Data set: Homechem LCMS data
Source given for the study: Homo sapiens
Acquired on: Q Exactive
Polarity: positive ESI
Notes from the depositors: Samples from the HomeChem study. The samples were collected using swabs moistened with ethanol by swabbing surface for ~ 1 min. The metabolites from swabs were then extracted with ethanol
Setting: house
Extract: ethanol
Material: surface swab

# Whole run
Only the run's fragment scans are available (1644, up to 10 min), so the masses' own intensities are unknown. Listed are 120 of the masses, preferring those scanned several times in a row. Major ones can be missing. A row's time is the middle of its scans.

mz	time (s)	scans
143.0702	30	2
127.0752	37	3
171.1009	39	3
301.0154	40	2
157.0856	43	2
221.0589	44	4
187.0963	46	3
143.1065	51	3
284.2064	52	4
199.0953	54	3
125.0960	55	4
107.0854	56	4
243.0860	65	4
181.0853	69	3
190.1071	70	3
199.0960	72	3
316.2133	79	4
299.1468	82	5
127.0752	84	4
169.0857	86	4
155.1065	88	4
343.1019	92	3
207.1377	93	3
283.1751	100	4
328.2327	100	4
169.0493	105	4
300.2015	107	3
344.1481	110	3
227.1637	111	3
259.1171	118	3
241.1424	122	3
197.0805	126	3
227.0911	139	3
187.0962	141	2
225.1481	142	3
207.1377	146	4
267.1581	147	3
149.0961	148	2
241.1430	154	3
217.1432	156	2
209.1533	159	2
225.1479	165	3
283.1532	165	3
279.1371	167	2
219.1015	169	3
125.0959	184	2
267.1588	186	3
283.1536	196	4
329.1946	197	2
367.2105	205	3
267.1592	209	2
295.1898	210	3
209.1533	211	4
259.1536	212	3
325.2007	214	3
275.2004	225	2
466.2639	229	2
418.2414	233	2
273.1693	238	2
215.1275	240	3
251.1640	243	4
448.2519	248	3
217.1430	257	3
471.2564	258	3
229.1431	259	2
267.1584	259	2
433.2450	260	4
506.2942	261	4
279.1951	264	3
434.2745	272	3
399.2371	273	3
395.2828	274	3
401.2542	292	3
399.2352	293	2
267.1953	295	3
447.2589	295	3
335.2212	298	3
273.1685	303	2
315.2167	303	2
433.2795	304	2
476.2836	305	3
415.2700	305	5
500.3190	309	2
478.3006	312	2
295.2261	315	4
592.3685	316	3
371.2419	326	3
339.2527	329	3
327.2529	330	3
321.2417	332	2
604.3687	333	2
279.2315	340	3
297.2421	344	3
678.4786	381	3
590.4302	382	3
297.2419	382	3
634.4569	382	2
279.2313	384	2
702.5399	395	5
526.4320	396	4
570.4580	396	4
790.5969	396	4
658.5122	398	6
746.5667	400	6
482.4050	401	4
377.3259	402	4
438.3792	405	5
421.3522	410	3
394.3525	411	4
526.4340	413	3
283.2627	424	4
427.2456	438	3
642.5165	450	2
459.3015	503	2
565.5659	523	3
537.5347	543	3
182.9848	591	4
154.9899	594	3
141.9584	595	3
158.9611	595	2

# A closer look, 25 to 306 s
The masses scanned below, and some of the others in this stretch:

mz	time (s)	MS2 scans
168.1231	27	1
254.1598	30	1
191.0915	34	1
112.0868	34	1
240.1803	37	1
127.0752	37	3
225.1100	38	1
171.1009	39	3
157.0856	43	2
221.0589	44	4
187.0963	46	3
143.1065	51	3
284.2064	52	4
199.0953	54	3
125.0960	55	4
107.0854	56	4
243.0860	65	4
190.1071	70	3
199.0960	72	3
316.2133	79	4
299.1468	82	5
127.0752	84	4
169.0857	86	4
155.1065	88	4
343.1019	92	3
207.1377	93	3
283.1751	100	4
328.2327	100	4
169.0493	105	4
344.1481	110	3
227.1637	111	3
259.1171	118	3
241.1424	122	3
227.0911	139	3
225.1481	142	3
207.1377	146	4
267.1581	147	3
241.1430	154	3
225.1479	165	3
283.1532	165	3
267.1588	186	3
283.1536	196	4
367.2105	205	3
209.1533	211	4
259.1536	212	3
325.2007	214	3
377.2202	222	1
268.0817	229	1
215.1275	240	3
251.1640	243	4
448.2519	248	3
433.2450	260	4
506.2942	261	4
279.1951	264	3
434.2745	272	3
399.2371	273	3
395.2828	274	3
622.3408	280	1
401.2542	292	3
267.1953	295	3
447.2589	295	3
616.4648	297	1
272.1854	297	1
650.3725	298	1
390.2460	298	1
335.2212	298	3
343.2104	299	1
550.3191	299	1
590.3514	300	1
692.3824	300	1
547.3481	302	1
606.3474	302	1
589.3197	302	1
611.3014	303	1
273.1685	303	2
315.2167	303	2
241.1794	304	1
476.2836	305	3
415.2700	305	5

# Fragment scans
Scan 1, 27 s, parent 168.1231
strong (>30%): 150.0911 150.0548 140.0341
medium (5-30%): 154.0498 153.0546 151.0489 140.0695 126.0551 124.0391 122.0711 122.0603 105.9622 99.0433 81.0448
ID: Ion formula probably C6H18NO4+. This ion alone may not settle the call.

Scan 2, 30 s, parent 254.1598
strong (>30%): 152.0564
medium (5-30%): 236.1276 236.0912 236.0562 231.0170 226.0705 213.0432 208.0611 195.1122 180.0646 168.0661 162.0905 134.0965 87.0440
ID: Ion formula probably C11H20N5O2+. This scan alone may not settle the call. Confidence 0.63.
Fragment ions: 236.1276: C11H16N4O2+• | 195.1122: C10H15N2O2+ | 152.0564: C5H6N5O+ | 134.0965: C9H12N+ | 87.0440: C4H7O2+
Ranked candidates for C11H19N5O2 [M+H]+: 32% Verpacamide A, NC(N)=NCCCC1NC(=O)C2CCCN2C1=O | 68% something else

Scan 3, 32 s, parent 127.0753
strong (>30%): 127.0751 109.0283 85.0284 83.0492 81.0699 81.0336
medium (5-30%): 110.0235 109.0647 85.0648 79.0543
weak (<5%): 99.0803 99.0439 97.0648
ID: Likely formula C7H10O2 ([M+H]+, ion C7H11O2+). Confidence 0.80.
Fragment ions: 127.0751: C7H11O2+ (precursor) | 109.0647: C7H9O+ | 99.0803: C6H11O+ | 99.0439: C5H7O2+ | 85.0648: C5H9O+ | 85.0284: C4H5O2+ | 83.0492: C5H7O+ | 81.0699: C6H9+ | 81.0336: C5H5O+ | 79.0543: C6H7+
Ranked candidates for C7H10O2 [M+H]+: 9% 2-oxohept-3-enal, CCCC=CC(=O)C=O | 6% 5-propylfuran-3-one, CCCC1=CC(=O)CO1 | 4% 2-propylbut-2-enedial, CCCC(C=O)=CC=O | 4% 4-oxohept-2-enal, CCCC(=O)C=CC=O | 77% something else

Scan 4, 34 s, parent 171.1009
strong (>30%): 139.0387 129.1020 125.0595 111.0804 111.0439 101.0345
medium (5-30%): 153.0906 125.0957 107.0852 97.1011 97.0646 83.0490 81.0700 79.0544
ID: Precursor loses H2O to 153.0906, C2H6O to 125.0595, C2H4O2 to 111.0804, C2H2O3 to 97.1011. By mass alone: 125.0595 C7H9O2+, 111.0804 C7H11O+, 111.0439 C6H7O2+, 107.0852 C8H11+, 101.0345 C3H5N2O2+, 97.1011 C7H13+, 97.0646 C6H9O+, 83.0490 C5H7O+, 81.0700 C6H9+, 79.0544 C6H7+. No formula scored well. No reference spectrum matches.

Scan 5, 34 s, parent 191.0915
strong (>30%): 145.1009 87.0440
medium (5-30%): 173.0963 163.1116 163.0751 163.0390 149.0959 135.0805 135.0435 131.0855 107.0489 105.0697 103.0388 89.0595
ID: Ion formula C8H15O5+; adduct and structure open. This scan alone may not settle the call.

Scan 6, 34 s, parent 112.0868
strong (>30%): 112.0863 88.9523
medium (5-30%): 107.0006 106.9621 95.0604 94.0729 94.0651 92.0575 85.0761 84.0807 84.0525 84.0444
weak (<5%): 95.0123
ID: Likely formula C5H9N3 ([M+H]+, ion C5H10N3+).

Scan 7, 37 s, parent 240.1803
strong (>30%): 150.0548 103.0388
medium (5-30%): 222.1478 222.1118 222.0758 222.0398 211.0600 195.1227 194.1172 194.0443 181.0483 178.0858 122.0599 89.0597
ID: Ion formula C10H26NO5+; adduct and structure open. This scan alone may not settle the call.

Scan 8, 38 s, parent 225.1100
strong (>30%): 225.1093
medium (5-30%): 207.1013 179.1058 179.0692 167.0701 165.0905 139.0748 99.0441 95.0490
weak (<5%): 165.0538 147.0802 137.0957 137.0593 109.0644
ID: Likely formula C10H18O4 ([M+Na]+, ion C10H18NaO4+). This scan alone may not settle the call. Confidence 0.72.
Fragment ions: 225.1093: C10H18NaO4+ (precursor) | 165.0905: C10H13O2+ | 147.0802: C10H11O+ | 139.0748: C8H11O2+ | 137.0957: C9H13O+ | 137.0593: C8H9O2+ | 109.0644: C7H9O+ | 99.0441: C5H7O2+ | 95.0490: C6H7O+

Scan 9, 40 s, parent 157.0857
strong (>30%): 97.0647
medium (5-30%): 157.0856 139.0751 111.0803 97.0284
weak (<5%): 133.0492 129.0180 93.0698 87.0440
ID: Ion formula C8H13O3+; adduct and structure open. This scan alone may not settle the call. Confidence 0.98.
Fragment ions: 157.0856: C8H13O3+ (precursor) | 139.0751: C8H11O2+ | 111.0803: C7H11O+ | 97.0647: C6H9O+ | 97.0284: C5H5O2+ | 87.0440: C4H7O2+

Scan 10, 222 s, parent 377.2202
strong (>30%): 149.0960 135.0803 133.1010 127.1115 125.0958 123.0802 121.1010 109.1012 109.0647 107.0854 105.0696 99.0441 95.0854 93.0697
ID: By mass alone: 149.0960 C10H13O+, 133.1010 C10H13+, 109.1012 C8H13+, 109.0647 C7H9O+, 107.0854 C8H11+, 105.0696 C8H9+, 99.0441 C5H7O2+, 95.0854 C7H11+, 93.0697 C7H9+. No formula scored well. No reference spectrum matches.

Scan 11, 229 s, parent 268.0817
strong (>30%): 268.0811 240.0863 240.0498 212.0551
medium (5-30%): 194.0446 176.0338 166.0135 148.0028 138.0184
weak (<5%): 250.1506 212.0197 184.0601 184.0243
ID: Likely formula C12H13NO6 ([M+H]+, ion C12H14NO6+). Confidence 0.89.
Fragment ions: 268.0811: C12H14NO6+ (precursor) | 240.0863: C11H14NO5+ | 240.0498: C10H10NO6+ | 212.0551: C9H10NO5+ | 194.0446: C9H8NO4+ | 184.0243: C7H6NO5+ | 176.0338: C9H6NO3+ | 166.0135: C7H4NO4+ | 138.0184: C6H4NO3+
Ranked candidates for C12H13NO6 [M+H]+: 15% CCOC(=O)c1cc(C(=O)O)nc(C(=O)OCC)c1 (in silico) | 85% something else

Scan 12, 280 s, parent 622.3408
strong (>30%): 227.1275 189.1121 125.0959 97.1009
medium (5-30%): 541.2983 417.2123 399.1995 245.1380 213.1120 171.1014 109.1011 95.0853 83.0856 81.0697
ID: By mass alone: 171.1014 C9H15O3+, 109.1011 C8H13+, 97.1009 C7H13+, 95.0853 C7H11+, 83.0856 C6H11+, 81.0697 C6H9+. Tentative formulas, best first: C29H52NO13+ 0.18. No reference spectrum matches.

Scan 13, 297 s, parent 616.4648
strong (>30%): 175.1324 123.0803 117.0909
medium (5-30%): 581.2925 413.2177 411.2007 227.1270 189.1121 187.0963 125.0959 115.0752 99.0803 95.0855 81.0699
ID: Tentatively PPG (10), CC(O)COC(C)COC(C)COC(C)COC(C)COC(C)COC(C)COC(C)COC(C)COC(C)CO (C30H62O11, [M+NH4]+). Confidence 0.67.
Fragment ions: 227.1270: C12H19O4+ | 189.1121: C9H17O4+ | 187.0963: C9H15O4+ | 175.1324: C9H19O3+ | 117.0909: C6H13O2+ | 115.0752: C6H11O2+ | 99.0803: C6H11O+ | 95.0855: C7H11+ | 81.0699: C6H9+
Ranked candidates for C30H62O11 [M+NH4]+: 67% PPG (10), CC(O)COC(C)COC(C)COC(C)COC(C)COC(C)COC(C)COC(C)COC(C)COC(C)CO | 7% CC(O)COC(C)COC(C)COC(C)COC(C)COCC(C)OCC(C)OCC(C)OCC(C)OCC(C)O | 26% something else

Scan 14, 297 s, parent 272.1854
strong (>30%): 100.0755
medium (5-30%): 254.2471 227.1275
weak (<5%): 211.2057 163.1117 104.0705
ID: Ion formula probably C14H26NO4+. Confidence 0.56.
Fragment ions: 227.1275: C12H19O4+ | 104.0705: C4H10NO2+ | 100.0755: C5H10NO+

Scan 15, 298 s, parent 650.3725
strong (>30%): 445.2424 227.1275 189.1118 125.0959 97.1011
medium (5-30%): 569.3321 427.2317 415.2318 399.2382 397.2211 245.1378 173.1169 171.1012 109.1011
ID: Ion formula probably C31H56NO13+.
Fragment ions: 569.3321: C30H49O10+ | 445.2424: C22H37O9+ | 427.2317: C22H35O8+ | 415.2318: C21H35O8+ | 399.2382: C21H35O7+ | 397.2211: C21H33O7+ | 245.1378: C12H21O5+ | 227.1275: C12H19O4+ | 189.1118: C9H17O4+ | 173.1169: C9H17O3+ | 171.1012: C9H15O3+ | 109.1011: C8H13+ | 97.1011: C7H13+

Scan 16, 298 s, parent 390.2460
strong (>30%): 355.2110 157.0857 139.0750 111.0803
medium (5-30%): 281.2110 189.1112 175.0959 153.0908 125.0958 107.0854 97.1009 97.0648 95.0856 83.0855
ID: By mass alone: 157.0857 C8H13O3+, 111.0803 C7H11O+, 107.0854 C8H11+, 97.1009 C7H13+, 97.0648 C6H9O+, 95.0856 C7H11+, 83.0855 C6H11+. No formula scored well. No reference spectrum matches.

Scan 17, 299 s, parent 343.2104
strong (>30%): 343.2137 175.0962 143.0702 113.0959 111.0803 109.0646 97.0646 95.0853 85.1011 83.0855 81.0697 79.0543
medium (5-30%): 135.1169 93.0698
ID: Tentative formulas, best first: C18H31O6+ 0.82. Assuming C18H31O6+: fragments: 175.0962 C8H15O4+, 143.0702 C7H11O3+, 135.1169 C10H15+, 113.0959 C7H13O+, 111.0803 C7H11O+, 109.0646 C7H9O+, 97.0646 C6H9O+, 95.0853 C7H11+, 93.0698 C7H9+, 85.1011 C6H13+, 83.0855 C6H11+, 81.0697 C6H9+, 79.0543 C6H7+. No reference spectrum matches. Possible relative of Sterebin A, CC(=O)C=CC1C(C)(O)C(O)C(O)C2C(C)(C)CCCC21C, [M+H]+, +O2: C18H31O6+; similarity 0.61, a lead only.

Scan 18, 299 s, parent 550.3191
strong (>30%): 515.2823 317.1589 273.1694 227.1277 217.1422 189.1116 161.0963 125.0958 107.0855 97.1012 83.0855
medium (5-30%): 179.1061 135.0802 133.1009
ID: Ion formula probably C24H49NNaO11+. This ion alone may not settle the call. Confidence 0.73.
Fragment ions: 273.1694: C14H25O5+ | 227.1277: C12H19O4+ | 217.1422: C11H21O4+ | 189.1116: C9H17O4+ | 179.1061: C11H15O2+ | 161.0963: C11H13O+ | 133.1009: C10H13+ | 107.0855: C8H11+ | 97.1012: C7H13+ | 83.0855: C6H11+

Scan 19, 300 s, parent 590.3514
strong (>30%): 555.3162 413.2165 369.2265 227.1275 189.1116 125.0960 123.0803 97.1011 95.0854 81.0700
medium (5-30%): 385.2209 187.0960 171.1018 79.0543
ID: Ion formula probably C29H52NO11+. Confidence 0.67.
Fragment ions: 555.3162: C29H47O10+ | 413.2165: C21H33O8+ | 385.2209: C20H33O7+ | 369.2265: C20H33O6+ | 227.1275: C12H19O4+ | 189.1116: C9H17O4+ | 187.0960: C9H15O4+ | 171.1018: C9H15O3+ | 97.1011: C7H13+ | 95.0854: C7H11+ | 81.0700: C6H9+ | 79.0543: C6H7+

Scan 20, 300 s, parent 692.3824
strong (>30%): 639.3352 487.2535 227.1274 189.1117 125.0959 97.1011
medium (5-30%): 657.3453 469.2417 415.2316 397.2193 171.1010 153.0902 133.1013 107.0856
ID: Likely formula C33H54O14 ([M+NH4]+, ion C33H58NO14+). This scan alone may not settle the call. Confidence 0.74.
Fragment ions: 657.3453: C33H53O13+ | 639.3352: C33H51O12+ | 487.2535: C24H39O10+ | 469.2417: C24H37O9+ | 415.2316: C21H35O8+ | 227.1274: C12H19O4+ | 189.1117: C9H17O4+ | 171.1010: C9H15O3+ | 153.0902: C9H13O2+ | 133.1013: C10H13+ | 107.0856: C8H11+ | 97.1011: C7H13+

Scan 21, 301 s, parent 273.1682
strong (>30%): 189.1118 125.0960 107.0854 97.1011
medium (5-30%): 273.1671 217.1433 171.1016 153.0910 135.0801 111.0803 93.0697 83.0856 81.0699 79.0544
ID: Likely formula C14H24O5 ([M+H]+, ion C14H25O5+). Confidence 0.84.
Fragment ions: 273.1671: C14H25O5+ (precursor) | 217.1433: C11H21O4+ | 189.1118: C9H17O4+ | 171.1016: C9H15O3+ | 153.0910: C9H13O2+ | 111.0803: C7H11O+ | 107.0854: C8H11+ | 97.1011: C7H13+ | 93.0697: C7H9+ | 83.0856: C6H11+ | 81.0699: C6H9+ | 79.0544: C6H7+

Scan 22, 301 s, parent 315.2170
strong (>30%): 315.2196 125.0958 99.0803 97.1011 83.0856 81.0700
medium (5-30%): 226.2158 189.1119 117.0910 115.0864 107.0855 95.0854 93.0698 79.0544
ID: Ion formula probably C17H31O5+. Confidence 0.62.
Fragment ions: 315.2196: C17H31O5+ (precursor) | 189.1119: C9H17O4+ | 117.0910: C6H13O2+ | 107.0855: C8H11+ | 99.0803: C6H11O+ | 97.1011: C7H13+ | 95.0854: C7H11+ | 93.0698: C7H9+ | 83.0856: C6H11+ | 81.0700: C6H9+ | 79.0544: C6H7+

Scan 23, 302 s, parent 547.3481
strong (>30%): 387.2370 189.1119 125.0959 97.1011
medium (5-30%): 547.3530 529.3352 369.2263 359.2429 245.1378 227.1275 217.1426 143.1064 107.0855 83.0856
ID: Likely formula C28H50O10 ([M+H]+, ion C28H51O10+). Confidence 0.83.
Fragment ions: 547.3530: C28H51O10+ (precursor) | 529.3352: C28H49O9+ | 387.2370: C20H35O7+ | 369.2263: C20H33O6+ | 359.2429: C19H35O6+ | 245.1378: C12H21O5+ | 227.1275: C12H19O4+ | 217.1426: C11H21O4+ | 189.1119: C9H17O4+ | 143.1064: C8H15O2+ | 107.0855: C8H11+ | 97.1011: C7H13+ | 83.0856: C6H11+

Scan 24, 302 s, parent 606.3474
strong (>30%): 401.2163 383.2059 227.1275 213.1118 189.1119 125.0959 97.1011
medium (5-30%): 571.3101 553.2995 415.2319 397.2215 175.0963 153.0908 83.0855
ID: Ion formula probably C29H52NO12+.
Fragment ions: 571.3101: C29H47O11+ | 553.2995: C29H45O10+ | 415.2319: C21H35O8+ | 401.2163: C20H33O8+ | 397.2215: C21H33O7+ | 383.2059: C20H31O7+ | 227.1275: C12H19O4+ | 213.1118: C11H17O4+ | 189.1119: C9H17O4+ | 175.0963: C8H15O4+ | 153.0908: C9H13O2+ | 97.1011: C7H13+ | 83.0855: C6H11+

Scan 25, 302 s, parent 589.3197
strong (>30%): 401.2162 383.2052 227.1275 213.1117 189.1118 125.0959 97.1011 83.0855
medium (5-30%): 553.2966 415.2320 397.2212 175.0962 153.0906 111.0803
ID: Ion formula probably C29H49O12+.
Fragment ions: 415.2320: C21H35O8+ | 401.2162: C20H33O8+ | 397.2212: C21H33O7+ | 383.2052: C20H31O7+ | 227.1275: C12H19O4+ | 213.1117: C11H17O4+ | 189.1118: C9H17O4+ | 175.0962: C8H15O4+ | 153.0906: C9H13O2+ | 111.0803: C7H11O+ | 97.1011: C7H13+ | 83.0855: C6H11+

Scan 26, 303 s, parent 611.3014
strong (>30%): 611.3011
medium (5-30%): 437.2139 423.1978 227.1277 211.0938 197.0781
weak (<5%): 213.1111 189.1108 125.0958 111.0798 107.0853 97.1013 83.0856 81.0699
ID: Ion formula probably C29H48NaO12+.
Fragment ions: 611.3011: C29H48NaO12+ (precursor) | 437.2139: C21H34NaO8+ | 423.1978: C20H32NaO8+ | 227.1277: C12H19O4+ | 213.1111: C11H17O4+ | 211.0938: C9H16NaO4+ | 197.0781: C8H14NaO4+ | 111.0798: C7H11O+ | 107.0853: C8H11+ | 97.1013: C7H13+ | 83.0856: C6H11+ | 81.0699: C6H9+

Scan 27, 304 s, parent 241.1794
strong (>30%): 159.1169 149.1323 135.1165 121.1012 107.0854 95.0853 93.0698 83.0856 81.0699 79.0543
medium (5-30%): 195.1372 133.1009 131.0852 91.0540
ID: Tentatively the lipid FA 12:2;O ethyl ester (C14H24O3, [M+H]+). Confidence 0.58.
Fragment ions: 195.1372: C12H19O2+ | 159.1169: C12H15+ | 149.1323: C11H17+ | 135.1165: C10H15+ | 131.0852: C10H11+ | 107.0854: C8H11+ | 95.0853: C7H11+ | 93.0698: C7H9+ | 91.0540: C7H7+ | 83.0856: C6H11+ | 81.0699: C6H9+ | 79.0543: C6H7+

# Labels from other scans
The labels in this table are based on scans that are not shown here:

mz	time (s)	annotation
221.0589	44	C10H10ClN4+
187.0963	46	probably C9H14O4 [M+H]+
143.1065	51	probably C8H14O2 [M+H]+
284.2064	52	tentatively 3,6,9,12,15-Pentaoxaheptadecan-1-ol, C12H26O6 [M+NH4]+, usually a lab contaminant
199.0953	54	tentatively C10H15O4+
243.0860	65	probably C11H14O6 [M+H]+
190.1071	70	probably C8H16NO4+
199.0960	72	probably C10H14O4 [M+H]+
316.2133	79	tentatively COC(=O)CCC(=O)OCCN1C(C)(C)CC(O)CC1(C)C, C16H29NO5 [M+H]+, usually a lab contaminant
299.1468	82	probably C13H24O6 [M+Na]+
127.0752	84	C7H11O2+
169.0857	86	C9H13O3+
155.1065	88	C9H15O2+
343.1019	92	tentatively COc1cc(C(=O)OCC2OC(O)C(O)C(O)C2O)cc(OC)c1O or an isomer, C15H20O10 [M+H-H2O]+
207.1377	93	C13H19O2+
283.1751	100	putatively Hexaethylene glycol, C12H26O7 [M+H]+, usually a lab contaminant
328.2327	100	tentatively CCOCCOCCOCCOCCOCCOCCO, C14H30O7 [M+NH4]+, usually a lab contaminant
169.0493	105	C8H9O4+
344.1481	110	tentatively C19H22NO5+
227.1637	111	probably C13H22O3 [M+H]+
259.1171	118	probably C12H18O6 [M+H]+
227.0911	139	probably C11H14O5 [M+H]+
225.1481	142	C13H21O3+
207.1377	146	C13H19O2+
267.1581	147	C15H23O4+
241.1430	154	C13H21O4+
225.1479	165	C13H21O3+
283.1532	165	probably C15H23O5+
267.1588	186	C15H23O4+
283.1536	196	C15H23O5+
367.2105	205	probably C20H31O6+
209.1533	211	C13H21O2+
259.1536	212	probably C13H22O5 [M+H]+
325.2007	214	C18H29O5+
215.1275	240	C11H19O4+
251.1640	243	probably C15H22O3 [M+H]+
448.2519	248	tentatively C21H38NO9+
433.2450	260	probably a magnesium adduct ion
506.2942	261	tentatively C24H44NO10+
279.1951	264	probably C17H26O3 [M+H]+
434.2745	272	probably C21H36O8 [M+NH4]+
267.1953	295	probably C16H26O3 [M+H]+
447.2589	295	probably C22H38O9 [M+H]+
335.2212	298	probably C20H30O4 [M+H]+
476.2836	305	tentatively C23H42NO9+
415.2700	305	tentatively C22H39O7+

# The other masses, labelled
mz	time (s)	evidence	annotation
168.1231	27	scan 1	tentatively C6H18NO4+
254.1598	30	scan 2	tentatively C11H20N5O2+
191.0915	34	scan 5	probably C8H15O5+
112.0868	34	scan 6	probably C5H9N3 [M+H]+
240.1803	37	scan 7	probably C10H26NO5+
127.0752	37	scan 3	probably C7H10O2 [M+H]+
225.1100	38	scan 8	probably C10H18O4 [M+Na]+
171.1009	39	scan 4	unlabelled
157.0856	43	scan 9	probably C8H13O3+
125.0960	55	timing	probably [M+H-H2O]+ of the molecule that gives 143.1065 (C8H14O2)
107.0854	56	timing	probably [M+H-2H2O]+ of the molecule that gives 143.1065 (C8H14O2)
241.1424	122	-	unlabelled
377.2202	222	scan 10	unlabelled
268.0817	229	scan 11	probably C12H13NO6 [M+H]+
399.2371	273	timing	probably [M+H-H2O]+ of the molecule that gives 434.2745 (C21H36O8)
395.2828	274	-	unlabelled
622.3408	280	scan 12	unlabelled
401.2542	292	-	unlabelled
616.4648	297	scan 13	tentatively PPG (10), C30H62O11 [M+NH4]+, usually a lab contaminant
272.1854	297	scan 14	tentatively C14H26NO4+
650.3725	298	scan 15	tentatively C31H56NO13+
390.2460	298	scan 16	unlabelled
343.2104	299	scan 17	unlabelled
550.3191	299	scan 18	tentatively C24H49NNaO11+
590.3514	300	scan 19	tentatively C29H52NO11+
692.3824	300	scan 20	probably C33H54O14 [M+NH4]+
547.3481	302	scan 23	probably C28H50O10 [M+H]+
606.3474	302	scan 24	tentatively C29H52NO12+
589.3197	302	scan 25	tentatively C29H49O12+
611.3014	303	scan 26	tentatively C29H48NaO12+
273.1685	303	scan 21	probably C14H24O5 [M+H]+
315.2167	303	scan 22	tentatively C17H31O5+
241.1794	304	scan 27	tentatively FA 12:2;O ethyl ester, C14H24O3 [M+H]+

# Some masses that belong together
- At 51 s, 3 masses probably come from one molecule, C8H14O2: 143.1065 [M+H]+, 125.0960 [M+H-H2O]+ and 107.0854 [M+H-2H2O]+.
- At 272 s, 2 masses probably come from one molecule, C21H36O8: 434.2745 [M+NH4]+ and 399.2371 [M+H-H2O]+.